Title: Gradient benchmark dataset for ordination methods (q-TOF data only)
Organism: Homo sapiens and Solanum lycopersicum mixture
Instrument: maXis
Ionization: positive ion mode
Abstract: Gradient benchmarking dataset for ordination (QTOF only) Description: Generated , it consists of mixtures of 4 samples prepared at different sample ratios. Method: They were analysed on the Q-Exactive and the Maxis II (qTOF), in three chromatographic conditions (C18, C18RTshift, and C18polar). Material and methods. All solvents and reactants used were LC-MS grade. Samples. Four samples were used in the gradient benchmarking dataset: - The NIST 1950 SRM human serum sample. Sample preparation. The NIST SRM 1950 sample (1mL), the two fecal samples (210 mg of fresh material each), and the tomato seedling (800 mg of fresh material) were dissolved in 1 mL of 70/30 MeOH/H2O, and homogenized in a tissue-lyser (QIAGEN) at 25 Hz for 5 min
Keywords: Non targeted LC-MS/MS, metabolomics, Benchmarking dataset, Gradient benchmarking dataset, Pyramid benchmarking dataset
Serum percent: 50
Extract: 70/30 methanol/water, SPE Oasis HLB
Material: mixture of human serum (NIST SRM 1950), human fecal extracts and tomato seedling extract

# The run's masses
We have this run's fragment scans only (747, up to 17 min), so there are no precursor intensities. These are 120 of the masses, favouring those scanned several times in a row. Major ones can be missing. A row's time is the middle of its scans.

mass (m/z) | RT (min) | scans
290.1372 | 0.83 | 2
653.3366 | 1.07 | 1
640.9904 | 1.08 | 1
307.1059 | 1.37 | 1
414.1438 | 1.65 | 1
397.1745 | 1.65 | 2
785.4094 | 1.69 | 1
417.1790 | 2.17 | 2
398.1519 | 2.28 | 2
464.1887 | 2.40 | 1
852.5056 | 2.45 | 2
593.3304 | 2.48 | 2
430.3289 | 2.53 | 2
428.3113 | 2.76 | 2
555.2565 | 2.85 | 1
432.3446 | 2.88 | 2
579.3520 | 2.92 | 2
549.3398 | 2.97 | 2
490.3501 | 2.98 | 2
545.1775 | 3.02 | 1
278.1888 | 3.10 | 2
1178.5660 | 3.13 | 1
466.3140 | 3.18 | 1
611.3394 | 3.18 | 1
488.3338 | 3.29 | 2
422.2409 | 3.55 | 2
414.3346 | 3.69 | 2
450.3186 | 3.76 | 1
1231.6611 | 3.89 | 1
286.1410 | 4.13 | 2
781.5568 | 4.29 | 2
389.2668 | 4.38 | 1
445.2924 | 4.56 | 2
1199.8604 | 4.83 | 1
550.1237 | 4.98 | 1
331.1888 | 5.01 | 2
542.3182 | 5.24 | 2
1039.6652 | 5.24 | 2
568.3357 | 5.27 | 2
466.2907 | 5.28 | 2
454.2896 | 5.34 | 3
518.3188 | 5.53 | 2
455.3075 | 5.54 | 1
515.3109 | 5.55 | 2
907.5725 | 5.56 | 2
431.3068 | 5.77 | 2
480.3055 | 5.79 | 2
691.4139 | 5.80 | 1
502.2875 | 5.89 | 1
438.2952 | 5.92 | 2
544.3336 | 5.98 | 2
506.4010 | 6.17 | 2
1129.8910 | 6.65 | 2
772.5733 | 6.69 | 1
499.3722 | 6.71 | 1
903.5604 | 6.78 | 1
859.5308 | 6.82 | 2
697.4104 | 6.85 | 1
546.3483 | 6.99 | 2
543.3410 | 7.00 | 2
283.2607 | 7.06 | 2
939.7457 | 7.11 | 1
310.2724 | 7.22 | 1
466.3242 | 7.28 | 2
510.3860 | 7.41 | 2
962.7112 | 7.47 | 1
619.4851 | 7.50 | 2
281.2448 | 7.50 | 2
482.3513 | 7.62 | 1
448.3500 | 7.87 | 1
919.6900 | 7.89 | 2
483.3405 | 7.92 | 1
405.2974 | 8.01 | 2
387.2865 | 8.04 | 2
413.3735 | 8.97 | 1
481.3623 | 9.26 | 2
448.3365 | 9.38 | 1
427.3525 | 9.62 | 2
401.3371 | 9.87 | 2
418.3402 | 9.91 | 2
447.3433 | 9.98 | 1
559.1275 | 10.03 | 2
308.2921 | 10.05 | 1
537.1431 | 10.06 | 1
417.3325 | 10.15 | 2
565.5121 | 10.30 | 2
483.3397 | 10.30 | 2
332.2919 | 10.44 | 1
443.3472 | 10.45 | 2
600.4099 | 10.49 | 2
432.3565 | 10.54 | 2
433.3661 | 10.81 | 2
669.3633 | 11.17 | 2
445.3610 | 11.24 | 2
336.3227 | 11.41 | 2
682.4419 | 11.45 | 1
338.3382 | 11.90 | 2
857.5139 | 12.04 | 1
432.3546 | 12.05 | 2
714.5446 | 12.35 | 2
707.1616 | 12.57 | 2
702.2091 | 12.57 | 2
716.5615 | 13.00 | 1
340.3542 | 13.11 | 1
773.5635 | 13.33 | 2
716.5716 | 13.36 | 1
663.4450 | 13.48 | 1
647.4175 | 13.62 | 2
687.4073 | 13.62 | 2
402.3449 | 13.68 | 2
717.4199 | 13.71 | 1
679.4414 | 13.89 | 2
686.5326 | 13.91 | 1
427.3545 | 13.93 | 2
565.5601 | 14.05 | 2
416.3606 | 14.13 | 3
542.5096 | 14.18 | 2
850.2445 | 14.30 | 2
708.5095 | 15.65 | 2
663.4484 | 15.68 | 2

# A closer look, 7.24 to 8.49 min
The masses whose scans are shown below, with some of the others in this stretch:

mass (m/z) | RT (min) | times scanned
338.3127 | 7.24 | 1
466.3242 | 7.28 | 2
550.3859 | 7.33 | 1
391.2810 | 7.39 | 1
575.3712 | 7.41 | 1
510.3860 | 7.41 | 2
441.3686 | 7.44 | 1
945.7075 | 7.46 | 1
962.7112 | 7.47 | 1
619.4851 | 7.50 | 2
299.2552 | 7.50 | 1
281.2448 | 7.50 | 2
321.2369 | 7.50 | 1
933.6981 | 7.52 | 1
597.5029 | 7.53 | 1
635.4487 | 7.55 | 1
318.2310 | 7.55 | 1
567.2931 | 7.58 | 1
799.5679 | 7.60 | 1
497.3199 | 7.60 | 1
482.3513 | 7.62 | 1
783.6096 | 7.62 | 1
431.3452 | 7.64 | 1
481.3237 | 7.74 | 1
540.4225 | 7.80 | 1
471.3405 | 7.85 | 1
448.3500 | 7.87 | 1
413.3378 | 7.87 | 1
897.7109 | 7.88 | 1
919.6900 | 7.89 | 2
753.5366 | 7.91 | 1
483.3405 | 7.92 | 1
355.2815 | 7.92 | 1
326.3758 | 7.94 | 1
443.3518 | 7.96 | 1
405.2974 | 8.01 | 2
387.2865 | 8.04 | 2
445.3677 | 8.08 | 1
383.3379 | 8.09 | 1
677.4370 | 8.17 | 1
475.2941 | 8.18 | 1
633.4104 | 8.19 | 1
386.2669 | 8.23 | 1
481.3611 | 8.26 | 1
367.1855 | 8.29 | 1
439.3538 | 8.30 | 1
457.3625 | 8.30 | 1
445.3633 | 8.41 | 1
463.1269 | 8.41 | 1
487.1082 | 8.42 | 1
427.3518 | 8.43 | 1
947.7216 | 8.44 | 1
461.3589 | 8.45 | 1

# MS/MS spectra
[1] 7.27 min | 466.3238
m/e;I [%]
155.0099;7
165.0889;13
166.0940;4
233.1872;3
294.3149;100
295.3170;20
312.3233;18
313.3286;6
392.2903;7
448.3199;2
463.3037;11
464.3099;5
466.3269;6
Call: Fragments: 392.2903 C20H43NO4P+, 312.3233 C20H42NO+, 294.3149 C20H40N+, 155.0099 C3H8O5P+. Ion C23H49NO6P+, likely [M+H]+ of C23H48NO6P; structure open. Confidence 0.95. Class: Glycerophospholipids.
Chance of each structure for C23H48NO6P [M+H]+: 9% CCCCCCCCC=CCCCCCCCCNCCOP(=O)(O)OCC(O)CO (in silico); 91% none of these

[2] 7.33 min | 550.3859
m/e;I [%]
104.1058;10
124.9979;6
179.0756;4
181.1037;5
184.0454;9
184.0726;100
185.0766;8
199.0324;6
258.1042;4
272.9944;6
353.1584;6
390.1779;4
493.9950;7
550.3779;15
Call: lysophosphatidylcholine; LPC 20:1; C28H56NO7P; [M+H]+. Double-bond position and branching are not determined.

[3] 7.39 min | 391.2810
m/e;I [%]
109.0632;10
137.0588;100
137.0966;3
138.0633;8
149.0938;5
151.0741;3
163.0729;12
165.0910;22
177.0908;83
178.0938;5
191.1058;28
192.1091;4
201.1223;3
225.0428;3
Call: Ion C24H39O4+, likely [M+H]+ of C24H38O4; structure open. Confidence 0.82.

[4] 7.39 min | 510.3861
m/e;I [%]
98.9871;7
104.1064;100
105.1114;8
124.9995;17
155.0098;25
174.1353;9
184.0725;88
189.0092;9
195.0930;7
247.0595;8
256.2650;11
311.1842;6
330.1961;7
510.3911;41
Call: Probably LPC O-18:0, C26H56NO6P, as [M+H]+. Confidence 0.73.

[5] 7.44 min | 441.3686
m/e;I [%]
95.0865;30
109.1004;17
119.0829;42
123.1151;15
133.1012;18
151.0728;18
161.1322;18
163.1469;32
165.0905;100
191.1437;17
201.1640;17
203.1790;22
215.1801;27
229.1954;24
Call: The ion is C30H49O2+. Confidence 0.99. Class: Prenol lipids.

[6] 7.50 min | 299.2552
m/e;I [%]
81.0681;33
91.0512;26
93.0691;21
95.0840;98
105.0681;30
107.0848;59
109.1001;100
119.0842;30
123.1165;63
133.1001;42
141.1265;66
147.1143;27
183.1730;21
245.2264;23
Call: Ion C18H35O3+, likely [M+H]+ of C18H34O3; structure open. Confidence 0.97. Class: Fatty Acyls.
Chance of each structure for C18H34O3 [M+H]+: 40% 10-Oxooctadecanoic acid, CCCCCCCCC(=O)CCCCCCCCC(=O)O; 60% none of these

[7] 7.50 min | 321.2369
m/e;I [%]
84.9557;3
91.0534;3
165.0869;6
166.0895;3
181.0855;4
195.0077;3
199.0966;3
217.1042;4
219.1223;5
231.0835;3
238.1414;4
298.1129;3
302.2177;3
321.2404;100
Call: Comes out with scan 6, and the two masses fit one molecule, C18H34O3, as [M+H]+ there and [M+Na]+ here. That would make the ion C18H34NaO3+.

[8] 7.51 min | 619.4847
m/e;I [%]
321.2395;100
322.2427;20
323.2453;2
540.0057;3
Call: Comes out with scan 6, and the two masses fit one molecule, C18H34O3, as [M+H]+ there and [2M+Na]+ here. The ion is then C36H68NaO6+.

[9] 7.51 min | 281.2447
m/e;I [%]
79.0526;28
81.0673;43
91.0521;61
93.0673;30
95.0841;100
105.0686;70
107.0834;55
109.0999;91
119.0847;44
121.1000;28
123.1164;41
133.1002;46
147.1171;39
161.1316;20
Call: Elutes with scan 6, and the two masses fit one molecule, C18H34O3, as [M+H]+ there and [M+H-H2O]+ here. That would make the ion C18H33O2+.

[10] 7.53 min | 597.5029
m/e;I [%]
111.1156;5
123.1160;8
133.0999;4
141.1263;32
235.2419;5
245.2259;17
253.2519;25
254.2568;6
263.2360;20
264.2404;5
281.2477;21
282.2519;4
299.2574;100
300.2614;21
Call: Elutes with scan 6, and together they fit one molecule, C18H34O3, as [M+H]+ there and [2M+H]+ here. So this ion is probably C36H69O6+.

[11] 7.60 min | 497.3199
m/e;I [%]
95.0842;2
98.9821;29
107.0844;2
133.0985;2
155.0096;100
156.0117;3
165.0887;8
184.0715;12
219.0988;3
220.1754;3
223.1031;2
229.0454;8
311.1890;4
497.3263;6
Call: Fragment formulas: 229.0454 C6H14O7P+, 155.0096 C3H8O5P+. Probably LPG O-18:1, C24H49O8P, as [M+H]+. Confidence 0.89.

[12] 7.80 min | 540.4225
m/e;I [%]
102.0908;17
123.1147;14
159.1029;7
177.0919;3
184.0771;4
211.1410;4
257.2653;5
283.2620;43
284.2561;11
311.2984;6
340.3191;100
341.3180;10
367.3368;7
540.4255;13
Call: Ion C31H58NO6+, likely [M+H]+ of C31H57NO6; structure open. Confidence 0.78. Class: Fatty Acyls.
Chance of each structure for C31H57NO6 [M+H]+: 23% CCCCCCCCCCCCCCCC(=O)OCCN1C(C)(C)CC(OC(=O)CCC(=O)O)CC1(C)C (in silico); 77% none of these

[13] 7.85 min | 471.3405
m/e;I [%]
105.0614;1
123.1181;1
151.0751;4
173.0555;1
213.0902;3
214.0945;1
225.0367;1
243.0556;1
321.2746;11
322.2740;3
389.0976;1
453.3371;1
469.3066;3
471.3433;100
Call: Tentative composition C28H48NaO4+. This ion alone may not settle the call. Confidence 0.75.

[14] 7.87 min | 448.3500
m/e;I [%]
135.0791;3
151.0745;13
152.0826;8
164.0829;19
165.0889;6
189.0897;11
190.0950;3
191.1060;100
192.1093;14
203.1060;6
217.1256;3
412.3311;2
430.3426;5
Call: Tentative formulas, best first: C26H46N3O3+, score 0.88; C24H51NO4P+, score 0.11. The first would be C26H45N3O3 as [M+H]+.

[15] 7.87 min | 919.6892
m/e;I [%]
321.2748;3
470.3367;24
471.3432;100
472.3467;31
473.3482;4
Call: Tentative composition C56H96NaO8+. Confidence 0.79.

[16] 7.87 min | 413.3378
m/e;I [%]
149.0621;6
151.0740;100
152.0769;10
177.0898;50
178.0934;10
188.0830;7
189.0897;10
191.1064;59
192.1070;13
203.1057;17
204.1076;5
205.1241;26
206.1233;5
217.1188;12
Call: Assigned ions: 203.1057 C13H15O2+, 191.1064 C12H15O2+, 189.0897 C12H13O2+, 177.0898 C11H13O2+, 151.0740 C9H11O2+. Tentatively CC(C)=CCCC(C)CCCC(C)=CCCC1(C)CCc2cc(O)c(C)c(C)c2O1 or a related isomer (C28H44O2, [M+H]+). Confidence 0.52. Class: Prenol lipids.
Chance of each structure for C28H44O2 [M+H]+: 37% CC(C)=CCCC(C)CCCC(C)=CCCC1(C)CCc2cc(O)c(C)c(C)c2O1; 20% CC(=CCCC1(C)CCc2c(C)c(O)cc(C)c2O1)CCC=C(C)CCCC(C)C; 3% C=CC(C(C)CCC=C(C)CCCC(C)C)C1(C)CCc2c(C)c(O)cc(C)c2O1; 40% none of these

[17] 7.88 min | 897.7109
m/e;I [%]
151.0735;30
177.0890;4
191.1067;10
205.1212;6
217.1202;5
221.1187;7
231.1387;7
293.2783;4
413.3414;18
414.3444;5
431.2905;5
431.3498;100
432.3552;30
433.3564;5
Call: Tentative composition C56H97O8+. This ion alone may not settle the call. Confidence 0.78.

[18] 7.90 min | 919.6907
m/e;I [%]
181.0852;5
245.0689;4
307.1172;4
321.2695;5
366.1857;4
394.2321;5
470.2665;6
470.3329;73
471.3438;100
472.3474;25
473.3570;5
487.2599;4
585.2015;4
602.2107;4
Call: Tentative composition C56H96NaO8+. Confidence 0.79.

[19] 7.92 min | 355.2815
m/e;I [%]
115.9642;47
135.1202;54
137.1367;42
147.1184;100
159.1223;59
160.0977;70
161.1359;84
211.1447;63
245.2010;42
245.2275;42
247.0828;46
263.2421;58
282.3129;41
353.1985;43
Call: Tentative composition C21H39O4+. Some main peaks are unassigned, so the spectrum may be mixed.

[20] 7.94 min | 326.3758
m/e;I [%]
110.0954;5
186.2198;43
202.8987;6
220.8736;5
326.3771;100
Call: The ion is C22H48N+. This scan alone may not settle the call.

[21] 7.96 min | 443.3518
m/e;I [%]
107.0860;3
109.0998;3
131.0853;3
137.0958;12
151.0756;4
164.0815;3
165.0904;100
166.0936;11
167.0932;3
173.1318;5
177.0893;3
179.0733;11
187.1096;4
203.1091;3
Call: Small ions: 137.0958 C9H13O+. Tentative formulas, best first: C26H51O3S+, score 0.16.

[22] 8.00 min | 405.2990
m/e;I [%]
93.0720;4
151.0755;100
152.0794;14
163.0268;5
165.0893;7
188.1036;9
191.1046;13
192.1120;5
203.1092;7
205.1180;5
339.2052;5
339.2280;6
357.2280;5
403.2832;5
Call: Small ions: 151.0755 C9H11O2+. Tentative formulas, best first: C25H41O4+, score 0.14.

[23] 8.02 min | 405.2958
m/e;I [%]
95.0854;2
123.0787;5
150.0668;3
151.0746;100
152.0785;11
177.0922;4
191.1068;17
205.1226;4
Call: Fragments: 191.1068 C12H15O2+, 151.0746 C9H11O2+. Tentatively 11'-Carboxy-gamma-chromanol, Cc1c(O)cc2c(c1C)OC(C)(CCCC(C)CCCC(C)CCC(=O)O)CC2 or a related isomer (C25H40O4, [M+H]+). Confidence 0.53. Class: Prenol lipids.
Chance of each structure for C25H40O4 [M+H]+: 41% 11'-Carboxy-gamma-chromanol, Cc1c(O)cc2c(c1C)OC(C)(CCCC(C)CCCC(C)CCC(=O)O)CC2; 59% none of these

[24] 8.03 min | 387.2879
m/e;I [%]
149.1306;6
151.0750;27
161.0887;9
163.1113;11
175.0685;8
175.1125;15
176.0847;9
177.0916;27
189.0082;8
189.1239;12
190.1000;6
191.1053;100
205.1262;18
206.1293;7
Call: Comes out with scan 23, and the two masses fit one molecule, C25H40O4, as [M+H]+ there and [M+H-H2O]+ here. That would make the ion C25H39O3+.
Chance of each structure: 20% 11'-Carboxy-gamma-chromanol, Cc1c(O)cc2c(c1C)OC(C)(CCCC(C)CCCC(C)CCC(=O)O)CC2 as [M+H-H2O]+; 5% CC(=O)C(C)CCCC(C)=CCCC1(C)CCc2c(C)c(O)c(C)c(C)c2O1 as [M+H]+; 75% none of these

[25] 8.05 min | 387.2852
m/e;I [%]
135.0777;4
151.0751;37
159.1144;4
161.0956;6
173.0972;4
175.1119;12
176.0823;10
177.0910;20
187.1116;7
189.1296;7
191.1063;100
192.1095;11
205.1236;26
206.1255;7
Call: Appears at about the same time as scan 23, and together they fit one molecule, C25H40O4, as [M+H]+ there and [M+H-H2O]+ here. So this ion is probably C25H39O3+.
Chance of each structure: 25% 11'-Carboxy-gamma-chromanol, Cc1c(O)cc2c(c1C)OC(C)(CCCC(C)CCCC(C)CCC(=O)O)CC2 as [M+H-H2O]+; 6% CC(=O)C(C)CCCC(C)=CCCC1(C)CCc2c(C)c(O)c(C)c(C)c2O1 as [M+H]+; 69% none of these

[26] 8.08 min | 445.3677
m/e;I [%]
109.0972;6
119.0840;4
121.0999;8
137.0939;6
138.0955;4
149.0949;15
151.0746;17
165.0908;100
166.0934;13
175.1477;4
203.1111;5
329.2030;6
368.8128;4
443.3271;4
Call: Small ions: 165.0908 C10H13O2+, 121.0999 C9H13+. Tentative formulas, best first: C26H53O3S+, score 0.27.

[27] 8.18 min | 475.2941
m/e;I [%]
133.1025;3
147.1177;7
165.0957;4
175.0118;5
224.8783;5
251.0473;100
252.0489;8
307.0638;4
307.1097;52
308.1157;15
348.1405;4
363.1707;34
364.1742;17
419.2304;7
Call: Ion C28H44O4P+, likely [M+H]+ of C28H43O4P; structure open.

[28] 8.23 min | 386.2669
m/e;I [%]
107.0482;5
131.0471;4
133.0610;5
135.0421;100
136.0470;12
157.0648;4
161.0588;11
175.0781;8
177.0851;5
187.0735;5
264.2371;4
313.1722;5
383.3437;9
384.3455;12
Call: Tentative composition C24H36NO3+. This scan alone may not settle the call. Some main peaks are unassigned, so the spectrum may be mixed.

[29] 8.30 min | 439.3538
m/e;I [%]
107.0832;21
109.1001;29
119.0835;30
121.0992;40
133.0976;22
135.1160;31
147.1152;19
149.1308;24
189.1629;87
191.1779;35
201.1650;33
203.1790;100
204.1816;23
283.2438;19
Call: Fragment formulas: 203.1790 C15H23+, 191.1779 C14H23+, 189.1629 C14H21+, 135.1160 C10H15+, 109.1001 C8H13+. The ion is C30H47O2+.

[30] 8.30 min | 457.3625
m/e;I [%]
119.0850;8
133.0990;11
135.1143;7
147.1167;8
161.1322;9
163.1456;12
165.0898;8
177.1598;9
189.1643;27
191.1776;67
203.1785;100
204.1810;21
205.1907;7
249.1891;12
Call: Small ions: 161.1322 C12H17+, 147.1167 C11H15+, 119.0850 C9H11+.

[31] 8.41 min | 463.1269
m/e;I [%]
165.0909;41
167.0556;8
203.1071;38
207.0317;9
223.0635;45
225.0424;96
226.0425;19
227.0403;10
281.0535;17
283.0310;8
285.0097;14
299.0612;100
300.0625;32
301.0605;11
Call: Small ions: 165.0909 C10H13O2+. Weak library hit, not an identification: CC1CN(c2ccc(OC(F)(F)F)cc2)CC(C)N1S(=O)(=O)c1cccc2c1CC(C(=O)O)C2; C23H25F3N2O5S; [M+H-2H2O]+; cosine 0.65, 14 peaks.

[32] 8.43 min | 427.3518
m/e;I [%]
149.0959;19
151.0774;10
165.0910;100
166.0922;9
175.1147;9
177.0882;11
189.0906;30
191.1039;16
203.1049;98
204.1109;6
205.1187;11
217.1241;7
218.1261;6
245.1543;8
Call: Small ions: 165.0910 C10H13O2+, 149.0959 C10H13O+. Tentative formulas, best first: C29H47O2+, score 0.29; C24H47N2O4+, score 0.11.

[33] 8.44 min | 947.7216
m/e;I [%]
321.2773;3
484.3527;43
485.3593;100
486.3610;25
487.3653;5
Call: Tentative composition C58H100NaO8+. This ion alone may not settle the call. Confidence 0.58.

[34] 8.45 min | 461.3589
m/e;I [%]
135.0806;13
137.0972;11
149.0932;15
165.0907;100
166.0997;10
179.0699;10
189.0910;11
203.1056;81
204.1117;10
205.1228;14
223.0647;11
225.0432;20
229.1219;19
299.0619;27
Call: Tentative composition C29H49O4+. Confidence 0.69. Class: Prenol lipids.

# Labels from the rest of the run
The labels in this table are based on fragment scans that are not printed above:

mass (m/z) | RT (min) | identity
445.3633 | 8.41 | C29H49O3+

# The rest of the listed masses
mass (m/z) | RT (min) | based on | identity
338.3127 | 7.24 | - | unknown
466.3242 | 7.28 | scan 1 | probably C23H48NO6P [M+H]+
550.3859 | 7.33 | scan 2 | LPC 20:1, C28H56NO7P [M+H]+
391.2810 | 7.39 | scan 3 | probably C24H38O4 [M+H]+
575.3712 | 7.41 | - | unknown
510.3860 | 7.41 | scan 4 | likely LPC O-18:0, C26H56NO6P [M+H]+
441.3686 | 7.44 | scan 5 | C30H49O2+
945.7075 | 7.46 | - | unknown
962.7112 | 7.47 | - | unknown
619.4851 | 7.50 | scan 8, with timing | probably [2M+Na]+ of the molecule that gives 299.2552 (C18H34O3)
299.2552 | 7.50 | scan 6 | probably C18H34O3 [M+H]+
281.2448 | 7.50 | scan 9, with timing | probably [M+H-H2O]+ of the molecule that gives 299.2552 (C18H34O3)
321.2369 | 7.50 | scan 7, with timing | probably [M+Na]+ of the molecule that gives 299.2552 (C18H34O3)
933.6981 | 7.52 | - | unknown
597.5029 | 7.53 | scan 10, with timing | probably [2M+H]+ of the molecule that gives 299.2552 (C18H34O3)
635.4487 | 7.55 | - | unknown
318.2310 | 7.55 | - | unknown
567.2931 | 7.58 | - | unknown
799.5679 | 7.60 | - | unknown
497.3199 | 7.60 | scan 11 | likely LPG O-18:1, C24H49O8P [M+H]+
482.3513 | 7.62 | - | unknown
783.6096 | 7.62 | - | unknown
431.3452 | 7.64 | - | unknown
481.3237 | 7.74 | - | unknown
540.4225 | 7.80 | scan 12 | probably C31H57NO6 [M+H]+
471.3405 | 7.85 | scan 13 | tentatively C28H48NaO4+
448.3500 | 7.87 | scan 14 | unknown
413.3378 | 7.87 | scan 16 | tentatively CC(C)=CCCC(C)CCCC(C)=CCCC1(C)CCc2cc(O)c(C)c(C)c2O1 or an isomer, C28H44O2 [M+H]+
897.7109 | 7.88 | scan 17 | tentatively C56H97O8+
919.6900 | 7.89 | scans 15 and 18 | tentatively C56H96NaO8+
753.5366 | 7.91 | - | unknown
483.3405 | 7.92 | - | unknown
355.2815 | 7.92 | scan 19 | tentatively C21H39O4+ (the spectrum may be mixed)
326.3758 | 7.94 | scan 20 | probably C22H48N+
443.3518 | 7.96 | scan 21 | unknown
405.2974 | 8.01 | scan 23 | tentatively 11'-Carboxy-gamma-chromanol or an isomer, C25H40O4 [M+H]+
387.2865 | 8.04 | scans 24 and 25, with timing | probably [M+H-H2O]+ of the molecule that gives 405.2974 (tentatively 11'-Carboxy-gamma-chromanol or an isomer)
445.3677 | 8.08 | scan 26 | unknown
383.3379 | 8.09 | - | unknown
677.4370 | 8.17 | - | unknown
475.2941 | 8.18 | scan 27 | probably C28H43O4P [M+H]+
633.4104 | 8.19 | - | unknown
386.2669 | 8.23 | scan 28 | tentatively C24H36NO3+ (the spectrum may be mixed)
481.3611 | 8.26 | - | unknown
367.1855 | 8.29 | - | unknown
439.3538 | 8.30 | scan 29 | probably C30H47O2+
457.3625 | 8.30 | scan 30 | unknown
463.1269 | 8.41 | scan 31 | unknown
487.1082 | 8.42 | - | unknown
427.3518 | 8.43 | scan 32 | unknown
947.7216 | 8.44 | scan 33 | tentatively C58H100NaO8+
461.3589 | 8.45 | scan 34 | tentatively C29H49O4+

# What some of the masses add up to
- At 7.50 min, 5 masses probably come from one molecule, C18H34O3: 299.2552 [M+H]+, 321.2369 [M+Na]+, 281.2448 [M+H-H2O]+, 597.5029 [2M+H]+ and 619.4851 [2M+Na]+.
- At 8.01 min, 2 masses probably come from one molecule, tentatively 11'-Carboxy-gamma-chromanol or an isomer (C25H40O4): 405.2974 [M+H]+ and 387.2865 [M+H-H2O]+.